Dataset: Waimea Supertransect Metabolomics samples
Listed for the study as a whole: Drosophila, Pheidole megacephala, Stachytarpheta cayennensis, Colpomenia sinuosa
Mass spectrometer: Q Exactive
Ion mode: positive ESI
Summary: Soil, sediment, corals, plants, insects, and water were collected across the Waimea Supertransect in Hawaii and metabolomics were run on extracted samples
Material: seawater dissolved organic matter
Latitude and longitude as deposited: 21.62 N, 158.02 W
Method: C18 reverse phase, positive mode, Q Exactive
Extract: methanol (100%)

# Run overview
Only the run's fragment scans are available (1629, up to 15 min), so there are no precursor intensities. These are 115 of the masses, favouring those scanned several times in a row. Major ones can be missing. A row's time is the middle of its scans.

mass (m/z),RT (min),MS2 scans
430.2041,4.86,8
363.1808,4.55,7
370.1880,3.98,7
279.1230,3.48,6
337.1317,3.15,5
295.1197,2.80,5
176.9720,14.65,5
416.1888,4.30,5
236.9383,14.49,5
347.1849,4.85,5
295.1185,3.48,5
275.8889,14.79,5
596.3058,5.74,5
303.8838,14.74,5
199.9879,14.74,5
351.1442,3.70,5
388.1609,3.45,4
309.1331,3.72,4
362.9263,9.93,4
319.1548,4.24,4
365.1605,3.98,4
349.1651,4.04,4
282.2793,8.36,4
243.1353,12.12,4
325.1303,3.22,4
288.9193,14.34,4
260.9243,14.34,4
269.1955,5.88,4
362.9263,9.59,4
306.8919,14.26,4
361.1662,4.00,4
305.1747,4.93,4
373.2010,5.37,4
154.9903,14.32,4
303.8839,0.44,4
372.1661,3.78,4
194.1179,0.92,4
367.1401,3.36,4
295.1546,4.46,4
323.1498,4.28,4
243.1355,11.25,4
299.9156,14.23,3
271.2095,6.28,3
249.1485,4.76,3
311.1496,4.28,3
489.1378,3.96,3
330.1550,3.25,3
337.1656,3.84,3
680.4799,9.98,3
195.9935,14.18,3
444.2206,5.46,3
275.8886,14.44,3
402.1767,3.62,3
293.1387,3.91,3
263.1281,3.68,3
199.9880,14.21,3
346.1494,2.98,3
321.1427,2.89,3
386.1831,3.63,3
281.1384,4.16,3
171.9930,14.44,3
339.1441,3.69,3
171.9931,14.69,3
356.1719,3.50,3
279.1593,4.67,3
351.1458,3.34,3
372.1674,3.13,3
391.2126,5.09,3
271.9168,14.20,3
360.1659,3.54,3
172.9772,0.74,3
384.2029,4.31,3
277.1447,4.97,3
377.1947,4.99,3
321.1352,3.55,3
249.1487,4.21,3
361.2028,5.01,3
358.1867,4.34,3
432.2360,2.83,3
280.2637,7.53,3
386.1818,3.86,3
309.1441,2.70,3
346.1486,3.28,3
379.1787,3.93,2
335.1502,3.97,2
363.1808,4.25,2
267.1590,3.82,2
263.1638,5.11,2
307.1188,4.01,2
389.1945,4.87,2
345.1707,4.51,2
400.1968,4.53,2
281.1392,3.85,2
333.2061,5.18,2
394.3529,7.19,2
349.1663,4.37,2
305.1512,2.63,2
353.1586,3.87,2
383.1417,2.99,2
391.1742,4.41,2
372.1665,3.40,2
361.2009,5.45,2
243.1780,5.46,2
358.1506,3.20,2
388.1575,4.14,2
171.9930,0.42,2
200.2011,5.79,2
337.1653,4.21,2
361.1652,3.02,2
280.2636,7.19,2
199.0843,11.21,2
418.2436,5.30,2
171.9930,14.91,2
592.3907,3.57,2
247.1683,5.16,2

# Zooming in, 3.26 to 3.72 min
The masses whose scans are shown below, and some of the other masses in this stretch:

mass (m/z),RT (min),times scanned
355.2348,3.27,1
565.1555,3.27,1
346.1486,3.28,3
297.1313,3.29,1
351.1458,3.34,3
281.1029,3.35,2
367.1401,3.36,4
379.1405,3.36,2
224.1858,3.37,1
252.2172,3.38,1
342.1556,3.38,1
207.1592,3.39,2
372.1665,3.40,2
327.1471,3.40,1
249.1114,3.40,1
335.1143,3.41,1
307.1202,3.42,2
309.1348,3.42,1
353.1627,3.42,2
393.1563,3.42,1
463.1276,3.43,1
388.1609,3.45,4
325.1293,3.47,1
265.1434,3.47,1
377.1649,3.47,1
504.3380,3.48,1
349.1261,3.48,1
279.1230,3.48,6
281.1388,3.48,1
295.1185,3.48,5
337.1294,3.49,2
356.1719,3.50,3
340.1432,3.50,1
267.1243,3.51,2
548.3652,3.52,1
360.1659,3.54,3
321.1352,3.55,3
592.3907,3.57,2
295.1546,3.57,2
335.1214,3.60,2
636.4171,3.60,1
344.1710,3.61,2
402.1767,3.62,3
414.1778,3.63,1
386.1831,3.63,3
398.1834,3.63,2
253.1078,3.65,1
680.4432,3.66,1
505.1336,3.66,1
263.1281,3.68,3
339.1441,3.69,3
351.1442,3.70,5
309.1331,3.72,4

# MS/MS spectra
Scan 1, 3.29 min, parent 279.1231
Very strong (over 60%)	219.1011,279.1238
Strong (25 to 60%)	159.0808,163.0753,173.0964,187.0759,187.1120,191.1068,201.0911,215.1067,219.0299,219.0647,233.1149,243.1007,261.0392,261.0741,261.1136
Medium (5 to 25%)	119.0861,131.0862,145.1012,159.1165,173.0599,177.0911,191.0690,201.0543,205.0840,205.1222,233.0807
The ion is C15H19O5+.
Annotated peaks:
- 119.0861: C9H11+
- 131.0862: C10H11+
- 145.1012: C11H13+
- 159.0808: C11H11O+
- 163.0753: C10H11O2+
- 173.0599: C11H9O2+
- 173.0964: C12H13O+
- 177.0911: C11H13O2+
- 187.0759: C12H11O2+
- 187.1120: C13H15O+
- 191.1068: C12H15O2+
- 201.0911: C13H13O2+
- 205.1222: C13H17O2+
- 215.1067: C14H15O2+
- 233.0807: C13H13O4+
- 261.1136: C15H17O4+
- 279.1238: C15H19O5+ precursor

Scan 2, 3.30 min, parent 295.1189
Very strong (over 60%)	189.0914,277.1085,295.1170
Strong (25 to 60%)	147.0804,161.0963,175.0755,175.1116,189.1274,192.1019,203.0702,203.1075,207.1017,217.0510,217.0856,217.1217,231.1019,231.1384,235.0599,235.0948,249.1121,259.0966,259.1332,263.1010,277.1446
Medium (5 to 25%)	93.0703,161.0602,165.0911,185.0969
Ion C15H19O6+, likely [M+H]+ of C15H18O6; structure open.
Annotated peaks:
- 93.0703: C7H9+
- 147.0804: C10H11O+
- 161.0602: C10H9O2+
- 161.0963: C11H13O+
- 165.0911: C10H13O2+
- 175.0755: C11H11O2+
- 175.1116: C12H15O+
- 185.0969: C13H13O+
- 189.0914: C12H13O2+
- 189.1274: C13H17O+
- 203.0702: C12H11O3+
- 203.1075: C13H15O2+
- 207.1017: C12H15O3+
- 217.0510: C12H9O4+
- 231.1019: C14H15O3+
- 235.0599: C12H11O5+
- 249.1121: C14H17O4+
- 259.0966: C15H15O4+
- 277.1085: C15H17O5+
- 295.1170: C15H19O6+ precursor
Candidates for C15H18O6 [M+H]+, with the chance of each:
- 0.10 Merrilactone A, CC12OC3C4(C)C(=O)OCC4(C)C4(CC1O)OC(=O)CC324
- 0.90 other

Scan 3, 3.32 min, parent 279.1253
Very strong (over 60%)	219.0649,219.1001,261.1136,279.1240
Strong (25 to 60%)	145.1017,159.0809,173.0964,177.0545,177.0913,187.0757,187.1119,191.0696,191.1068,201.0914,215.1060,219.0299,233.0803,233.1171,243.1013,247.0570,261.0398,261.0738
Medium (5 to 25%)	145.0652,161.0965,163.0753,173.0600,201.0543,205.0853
By mass alone: 145.1017 C11H13+.

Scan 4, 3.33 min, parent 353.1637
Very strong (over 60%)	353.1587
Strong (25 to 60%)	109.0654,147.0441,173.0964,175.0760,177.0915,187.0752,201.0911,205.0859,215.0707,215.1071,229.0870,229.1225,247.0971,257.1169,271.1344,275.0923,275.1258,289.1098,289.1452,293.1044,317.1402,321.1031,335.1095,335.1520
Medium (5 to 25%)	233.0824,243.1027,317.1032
Probably not a sample metabolite as such: calcium adduct ion, CaC17H29O5+.

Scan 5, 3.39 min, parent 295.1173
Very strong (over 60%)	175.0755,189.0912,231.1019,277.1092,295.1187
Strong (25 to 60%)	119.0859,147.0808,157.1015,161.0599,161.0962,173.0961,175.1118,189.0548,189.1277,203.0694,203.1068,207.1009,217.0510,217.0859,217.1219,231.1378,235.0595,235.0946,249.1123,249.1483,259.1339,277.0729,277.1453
Ion formula probably C15H19O6+.
Annotated peaks:
- 119.0859: C9H11+
- 147.0808: C10H11O+
- 157.1015: C12H13+
- 161.0599: C10H9O2+
- 161.0962: C11H13O+
- 173.0961: C12H13O+
- 175.0755: C11H11O2+
- 175.1118: C12H15O+
- 189.0548: C11H9O3+
- 189.0912: C12H13O2+
- 189.1277: C13H17O+
- 203.1068: C13H15O2+
- 217.0510: C12H9O4+
- 217.0859: C13H13O3+
- 231.1019: C14H15O3+
- 249.1123: C14H17O4+
- 277.1092: C15H17O5+
- 295.1187: C15H19O6+ precursor

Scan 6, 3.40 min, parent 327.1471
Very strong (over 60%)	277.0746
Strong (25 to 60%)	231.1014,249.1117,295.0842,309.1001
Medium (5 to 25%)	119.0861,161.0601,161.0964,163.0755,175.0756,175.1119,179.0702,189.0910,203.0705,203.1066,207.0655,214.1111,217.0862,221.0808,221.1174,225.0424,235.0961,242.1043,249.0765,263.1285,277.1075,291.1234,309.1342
By mass alone: 119.0861 C9H11+.

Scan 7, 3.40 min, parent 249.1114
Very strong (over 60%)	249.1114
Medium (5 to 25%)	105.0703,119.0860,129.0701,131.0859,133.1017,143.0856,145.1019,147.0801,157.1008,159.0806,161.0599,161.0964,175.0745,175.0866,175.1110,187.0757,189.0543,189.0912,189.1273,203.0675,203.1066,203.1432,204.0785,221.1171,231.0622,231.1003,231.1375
Neutral losses: CO to 221.1171, CH2O2 to 203.1066, C2H4O2 to 189.0912, C2H2O3 to 175.1110. By mass alone: 145.1019 C11H13+, 143.0856 C11H11+, 133.1017 C10H13+, 131.0859 C10H11+, 129.0701 C10H9+, 119.0860 C9H11+, 105.0703 C8H9+.

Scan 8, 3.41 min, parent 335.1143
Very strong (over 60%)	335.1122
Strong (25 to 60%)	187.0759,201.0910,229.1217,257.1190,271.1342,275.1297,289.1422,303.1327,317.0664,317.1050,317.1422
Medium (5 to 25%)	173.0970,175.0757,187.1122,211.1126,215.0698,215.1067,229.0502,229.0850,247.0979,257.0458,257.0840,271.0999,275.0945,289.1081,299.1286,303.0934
The ion is C17H19O7+. May be an in-source fragment.
Annotated peaks:
- 173.0970: C12H13O+
- 175.0757: C11H11O2+
- 187.0759: C12H11O2+
- 187.1122: C13H15O+
- 201.0910: C13H13O2+
- 211.1126: C15H15O+
- 215.1067: C14H15O2+
- 229.0502: C13H9O4+
- 247.0979: C14H15O4+
- 257.0458: C14H9O5+
- 257.1190: C16H17O3+
- 289.1081: C16H17O5+
- 317.1050: C17H17O6+
- 335.1122: C17H19O7+ precursor

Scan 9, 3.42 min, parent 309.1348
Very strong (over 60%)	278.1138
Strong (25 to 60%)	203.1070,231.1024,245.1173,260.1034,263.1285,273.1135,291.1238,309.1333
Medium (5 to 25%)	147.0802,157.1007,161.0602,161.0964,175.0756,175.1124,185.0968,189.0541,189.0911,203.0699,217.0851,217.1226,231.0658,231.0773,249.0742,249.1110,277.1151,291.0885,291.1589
Likely metal adduct ion.

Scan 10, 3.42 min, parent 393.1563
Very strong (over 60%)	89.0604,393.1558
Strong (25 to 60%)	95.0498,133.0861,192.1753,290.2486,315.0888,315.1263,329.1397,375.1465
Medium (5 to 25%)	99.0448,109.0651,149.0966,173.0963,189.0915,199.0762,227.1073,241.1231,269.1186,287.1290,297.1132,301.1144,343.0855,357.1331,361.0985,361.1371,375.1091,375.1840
Ion C20H25O8+, likely [M+H]+ of C20H24O8; structure open. This scan alone may not settle the call.
Annotated peaks:
- 89.0604: C4H9O2+
- 95.0498: C6H7O+
- 99.0448: C5H7O2+
- 109.0651: C7H9O+
- 133.0861: C6H13O3+
- 149.0966: C10H13O+
- 173.0963: C12H13O+
- 189.0915: C12H13O2+
- 199.0762: C13H11O2+
- 227.1073: C15H15O2+
- 241.1231: C16H17O2+
- 269.1186: C17H17O3+
- 287.1290: C17H19O4+
- 297.1132: C18H17O4+
- 315.0888: C17H15O6+
- 329.1397: C19H21O5+
- 357.1331: C20H21O6+
- 375.1465: C20H23O7+
- 393.1558: C20H25O8+ precursor

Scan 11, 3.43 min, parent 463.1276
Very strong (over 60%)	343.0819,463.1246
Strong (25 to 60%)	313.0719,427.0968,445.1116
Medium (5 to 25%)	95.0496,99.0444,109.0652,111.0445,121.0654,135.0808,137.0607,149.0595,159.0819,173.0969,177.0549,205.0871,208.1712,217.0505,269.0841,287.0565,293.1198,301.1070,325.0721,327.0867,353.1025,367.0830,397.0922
No confident match or formula.

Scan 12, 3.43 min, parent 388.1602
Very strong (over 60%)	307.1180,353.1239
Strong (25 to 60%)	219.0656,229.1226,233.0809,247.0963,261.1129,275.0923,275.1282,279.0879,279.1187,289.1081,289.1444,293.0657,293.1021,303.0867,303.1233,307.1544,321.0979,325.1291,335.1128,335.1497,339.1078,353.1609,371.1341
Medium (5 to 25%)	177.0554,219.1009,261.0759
Ion C17H26NO9+, likely [M+NH4]+ of C17H22O9; structure open. Likely class: Prenol lipids.
Annotated peaks:
- 177.0554: C10H9O3+
- 229.1226: C15H17O2+
- 247.0963: C14H15O4+
- 261.0759: C14H13O5+
- 261.1129: C15H17O4+
- 275.0923: C15H15O5+
- 275.1282: C16H19O4+
- 279.0879: C14H15O6+
- 289.1081: C16H17O5+
- 293.0657: C14H13O7+
- 293.1021: C15H17O6+
- 303.0867: C16H15O6+
- 307.1180: C16H19O6+
- 321.0979: C16H17O7+
- 325.1291: C16H21O7+
- 335.1128: C17H19O7+
- 339.1078: C16H19O8+
- 353.1239: C17H21O8+
- 371.1341: C17H23O9+

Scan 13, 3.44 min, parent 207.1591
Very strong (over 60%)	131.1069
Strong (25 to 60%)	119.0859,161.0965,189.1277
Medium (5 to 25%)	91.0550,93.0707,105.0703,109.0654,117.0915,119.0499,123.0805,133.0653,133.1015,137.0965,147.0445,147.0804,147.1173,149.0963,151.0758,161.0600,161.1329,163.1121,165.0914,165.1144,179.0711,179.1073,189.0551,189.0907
Ion C10H23O4+, likely [M+H]+ of C10H22O4; structure open.

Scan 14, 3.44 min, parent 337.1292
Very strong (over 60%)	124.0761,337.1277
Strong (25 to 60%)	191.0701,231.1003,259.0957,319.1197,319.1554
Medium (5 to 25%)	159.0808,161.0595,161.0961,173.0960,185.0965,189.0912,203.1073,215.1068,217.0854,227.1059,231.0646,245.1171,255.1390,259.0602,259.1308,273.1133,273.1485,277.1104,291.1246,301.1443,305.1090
The ion is C17H21O7+. This scan alone may not settle the call.
Annotated peaks:
- 159.0808: C11H11O+
- 161.0595: C10H9O2+
- 161.0961: C11H13O+
- 173.0960: C12H13O+
- 185.0965: C13H13O+
- 189.0912: C12H13O2+
- 191.0701: C11H11O3+
- 203.1073: C13H15O2+
- 215.1068: C14H15O2+
- 245.1171: C15H17O3+
- 259.0602: C14H11O5+
- 273.1133: C16H17O4+
- 291.1246: C16H19O5+
- 319.1197: C17H19O6+
- 337.1277: C17H21O7+ precursor

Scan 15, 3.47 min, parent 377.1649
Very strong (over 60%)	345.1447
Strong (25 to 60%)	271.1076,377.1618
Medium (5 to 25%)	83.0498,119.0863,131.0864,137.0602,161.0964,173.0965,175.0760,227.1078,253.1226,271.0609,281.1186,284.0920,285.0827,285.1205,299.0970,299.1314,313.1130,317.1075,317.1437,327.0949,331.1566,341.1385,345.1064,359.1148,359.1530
Probably not a sample metabolite as such: calcium adduct ion, CaC14H31N3O4S+.

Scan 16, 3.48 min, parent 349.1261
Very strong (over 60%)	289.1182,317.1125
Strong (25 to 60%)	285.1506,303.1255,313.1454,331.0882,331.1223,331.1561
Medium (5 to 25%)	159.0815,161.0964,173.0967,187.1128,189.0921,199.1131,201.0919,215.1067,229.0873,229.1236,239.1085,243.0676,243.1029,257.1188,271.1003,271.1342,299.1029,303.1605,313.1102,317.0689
No confident match or formula.

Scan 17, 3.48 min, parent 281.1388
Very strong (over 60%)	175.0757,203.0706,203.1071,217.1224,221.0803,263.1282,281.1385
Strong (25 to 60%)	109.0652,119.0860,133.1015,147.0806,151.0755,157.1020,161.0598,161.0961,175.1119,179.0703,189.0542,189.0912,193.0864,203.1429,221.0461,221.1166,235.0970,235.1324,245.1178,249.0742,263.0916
Ion C15H21O5+, likely [M+H]+ of C15H20O5; structure open.
Annotated peaks:
- 109.0652: C7H9O+
- 119.0860: C9H11+
- 133.1015: C10H13+
- 147.0806: C10H11O+
- 151.0755: C9H11O2+
- 157.1020: C12H13+
- 161.0598: C10H9O2+
- 161.0961: C11H13O+
- 175.0757: C11H11O2+
- 175.1119: C12H15O+
- 179.0703: C10H11O3+
- 189.0912: C12H13O2+
- 193.0864: C11H13O3+
- 203.0706: C12H11O3+
- 203.1071: C13H15O2+
- 203.1429: C14H19O+
- 217.1224: C14H17O2+
- 235.0970: C13H15O4+
- 245.1178: C15H17O3+
- 263.1282: C15H19O4+
- 281.1385: C15H21O5+ precursor

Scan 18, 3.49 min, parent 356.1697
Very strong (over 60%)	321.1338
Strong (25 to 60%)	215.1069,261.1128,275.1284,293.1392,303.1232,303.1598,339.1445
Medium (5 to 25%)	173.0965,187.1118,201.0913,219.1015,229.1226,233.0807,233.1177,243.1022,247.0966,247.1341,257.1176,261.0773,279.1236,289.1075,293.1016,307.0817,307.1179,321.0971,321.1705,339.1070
Probably not a sample metabolite as such: calcium adduct ion, CaC13H32O8+.

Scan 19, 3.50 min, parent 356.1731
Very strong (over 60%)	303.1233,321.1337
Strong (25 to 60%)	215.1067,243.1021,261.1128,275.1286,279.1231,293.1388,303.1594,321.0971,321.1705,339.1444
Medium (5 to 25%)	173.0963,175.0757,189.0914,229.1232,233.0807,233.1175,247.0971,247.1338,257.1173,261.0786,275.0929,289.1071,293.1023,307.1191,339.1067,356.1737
Ion C17H26NO7+, likely [M+NH4]+ of C17H22O7; structure open.
Annotated peaks:
- 173.0963: C12H13O+
- 175.0757: C11H11O2+
- 189.0914: C12H13O2+
- 215.1067: C14H15O2+
- 229.1232: C15H17O2+
- 233.1175: C14H17O3+
- 243.1021: C15H15O3+
- 247.0971: C14H15O4+
- 247.1338: C15H19O3+
- 257.1173: C16H17O3+
- 261.1128: C15H17O4+
- 275.0929: C15H15O5+
- 275.1286: C16H19O4+
- 279.1231: C15H19O5+
- 289.1071: C16H17O5+
- 293.1023: C15H17O6+
- 293.1388: C16H21O5+
- 303.1233: C17H19O5+
- 307.1191: C16H19O6+
- 321.1337: C17H21O6+
- 339.1444: C17H23O7+
- 356.1737: C17H26NO7+ precursor

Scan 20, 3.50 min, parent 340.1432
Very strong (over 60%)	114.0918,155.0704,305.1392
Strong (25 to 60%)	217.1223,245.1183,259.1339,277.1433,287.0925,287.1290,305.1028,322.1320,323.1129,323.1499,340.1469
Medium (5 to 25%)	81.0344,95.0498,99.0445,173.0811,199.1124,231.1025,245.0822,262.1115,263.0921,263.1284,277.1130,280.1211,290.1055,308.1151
By mass alone: 95.0498 C6H7O+, 81.0344 C5H5O+.

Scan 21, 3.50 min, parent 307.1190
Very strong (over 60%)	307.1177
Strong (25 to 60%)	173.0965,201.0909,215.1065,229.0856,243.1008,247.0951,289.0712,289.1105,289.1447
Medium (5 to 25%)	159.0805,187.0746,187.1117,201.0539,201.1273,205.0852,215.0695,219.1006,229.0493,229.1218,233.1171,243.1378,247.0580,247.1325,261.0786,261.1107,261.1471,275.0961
Ion formula probably C16H19O6+. This scan alone may not settle the call.

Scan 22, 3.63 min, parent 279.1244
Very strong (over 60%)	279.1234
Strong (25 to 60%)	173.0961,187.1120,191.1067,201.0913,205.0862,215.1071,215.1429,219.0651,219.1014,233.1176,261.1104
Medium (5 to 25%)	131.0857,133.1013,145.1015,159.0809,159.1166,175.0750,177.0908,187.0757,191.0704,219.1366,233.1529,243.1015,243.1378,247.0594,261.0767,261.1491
The ion is C15H19O5+.
Annotated peaks:
- 131.0857: C10H11+
- 133.1013: C10H13+
- 145.1015: C11H13+
- 159.0809: C11H11O+
- 159.1166: C12H15+
- 173.0961: C12H13O+
- 177.0908: C11H13O2+
- 187.0757: C12H11O2+
- 187.1120: C13H15O+
- 191.0704: C11H11O3+
- 191.1067: C12H15O2+
- 201.0913: C13H13O2+
- 205.0862: C12H13O3+
- 215.1071: C14H15O2+
- 219.0651: C12H11O4+
- 219.1014: C13H15O3+
- 233.1176: C14H17O3+
- 243.1015: C15H15O3+
- 279.1234: C15H19O5+ precursor

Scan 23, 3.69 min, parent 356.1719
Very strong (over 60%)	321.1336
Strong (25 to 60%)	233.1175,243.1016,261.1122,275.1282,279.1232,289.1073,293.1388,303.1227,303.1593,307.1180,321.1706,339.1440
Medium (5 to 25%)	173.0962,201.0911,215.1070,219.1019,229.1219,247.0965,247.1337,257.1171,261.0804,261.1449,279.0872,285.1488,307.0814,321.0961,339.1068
Ion C17H26NO7+, likely [M+NH4]+ of C17H22O7; structure open.
Annotated peaks:
- 173.0962: C12H13O+
- 215.1070: C14H15O2+
- 219.1019: C13H15O3+
- 233.1175: C14H17O3+
- 243.1016: C15H15O3+
- 247.0965: C14H15O4+
- 247.1337: C15H19O3+
- 257.1171: C16H17O3+
- 261.1122: C15H17O4+
- 275.1282: C16H19O4+
- 279.0872: C14H15O6+
- 279.1232: C15H19O5+
- 289.1073: C16H17O5+
- 293.1388: C16H21O5+
- 303.1227: C17H19O5+
- 307.1180: C16H19O6+
- 321.1336: C17H21O6+
- 339.1440: C17H23O7+

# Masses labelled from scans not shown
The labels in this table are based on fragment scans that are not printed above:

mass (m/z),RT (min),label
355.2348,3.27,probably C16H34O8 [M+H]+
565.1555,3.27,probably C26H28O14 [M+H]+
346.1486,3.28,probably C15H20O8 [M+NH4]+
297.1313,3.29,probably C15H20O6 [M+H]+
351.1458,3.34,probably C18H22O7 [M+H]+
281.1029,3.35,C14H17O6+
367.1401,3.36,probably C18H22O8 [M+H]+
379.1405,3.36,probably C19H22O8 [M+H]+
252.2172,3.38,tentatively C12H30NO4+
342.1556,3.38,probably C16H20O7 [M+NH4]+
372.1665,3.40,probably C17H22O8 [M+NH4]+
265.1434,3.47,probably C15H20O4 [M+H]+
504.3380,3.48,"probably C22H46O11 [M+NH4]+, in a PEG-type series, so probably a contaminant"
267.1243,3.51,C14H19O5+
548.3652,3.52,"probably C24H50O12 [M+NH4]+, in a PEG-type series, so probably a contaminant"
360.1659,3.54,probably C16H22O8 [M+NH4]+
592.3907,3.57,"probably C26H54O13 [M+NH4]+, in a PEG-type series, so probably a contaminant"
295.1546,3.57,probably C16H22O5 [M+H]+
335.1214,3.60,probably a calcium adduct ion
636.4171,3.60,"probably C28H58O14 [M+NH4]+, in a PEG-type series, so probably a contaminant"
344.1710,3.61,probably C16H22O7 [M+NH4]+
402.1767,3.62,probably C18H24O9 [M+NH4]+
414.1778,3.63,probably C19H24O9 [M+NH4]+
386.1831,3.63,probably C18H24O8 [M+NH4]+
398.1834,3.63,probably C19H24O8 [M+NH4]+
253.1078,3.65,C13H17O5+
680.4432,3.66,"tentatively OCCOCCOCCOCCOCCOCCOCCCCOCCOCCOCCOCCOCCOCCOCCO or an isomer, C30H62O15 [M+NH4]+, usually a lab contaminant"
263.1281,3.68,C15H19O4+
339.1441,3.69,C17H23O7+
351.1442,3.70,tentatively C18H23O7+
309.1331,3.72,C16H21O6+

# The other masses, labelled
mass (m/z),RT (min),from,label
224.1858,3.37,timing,probably [M+NH4]+ of the molecule that gives 207.1592 (C10H22O4)
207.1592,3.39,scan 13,probably C10H22O4 [M+H]+
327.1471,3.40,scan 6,unlabelled
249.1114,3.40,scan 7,unlabelled
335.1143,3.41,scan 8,probably C17H19O7+
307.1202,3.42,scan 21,tentatively C16H19O6+
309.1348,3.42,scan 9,probably a metal adduct ion
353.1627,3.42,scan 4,probably a calcium adduct ion
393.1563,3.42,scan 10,probably C20H24O8 [M+H]+
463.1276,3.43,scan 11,unlabelled
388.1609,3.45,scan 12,probably C17H22O9 [M+NH4]+
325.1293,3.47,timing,probably [M+H-H2O]+ of the molecule that gives 360.1659 (C16H22O8)
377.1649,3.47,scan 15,probably a calcium adduct ion
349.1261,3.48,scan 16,unlabelled
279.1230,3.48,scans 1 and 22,C15H19O5+
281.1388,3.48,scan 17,probably C15H20O5 [M+H]+
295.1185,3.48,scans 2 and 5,probably C15H18O6 [M+H]+
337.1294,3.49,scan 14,probably C17H21O7+
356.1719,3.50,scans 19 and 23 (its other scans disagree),probably C17H22O7 [M+NH4]+
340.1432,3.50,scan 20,unlabelled
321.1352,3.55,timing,probably [M+H-H2O]+ of the molecule that gives 356.1719 (C17H22O7)
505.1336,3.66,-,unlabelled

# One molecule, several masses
- At 3.39 min, 2 masses probably come from one molecule, C10H22O4: 207.1592 [M+H]+ and 224.1858 [M+NH4]+.
- At 3.50 min, 2 masses probably come from one molecule, C17H22O7: 356.1719 [M+NH4]+ and 321.1352 [M+H-H2O]+.
- At 3.54 min, 2 masses probably come from one molecule, C16H22O8: 360.1659 [M+NH4]+ and 325.1293 [M+H-H2O]+.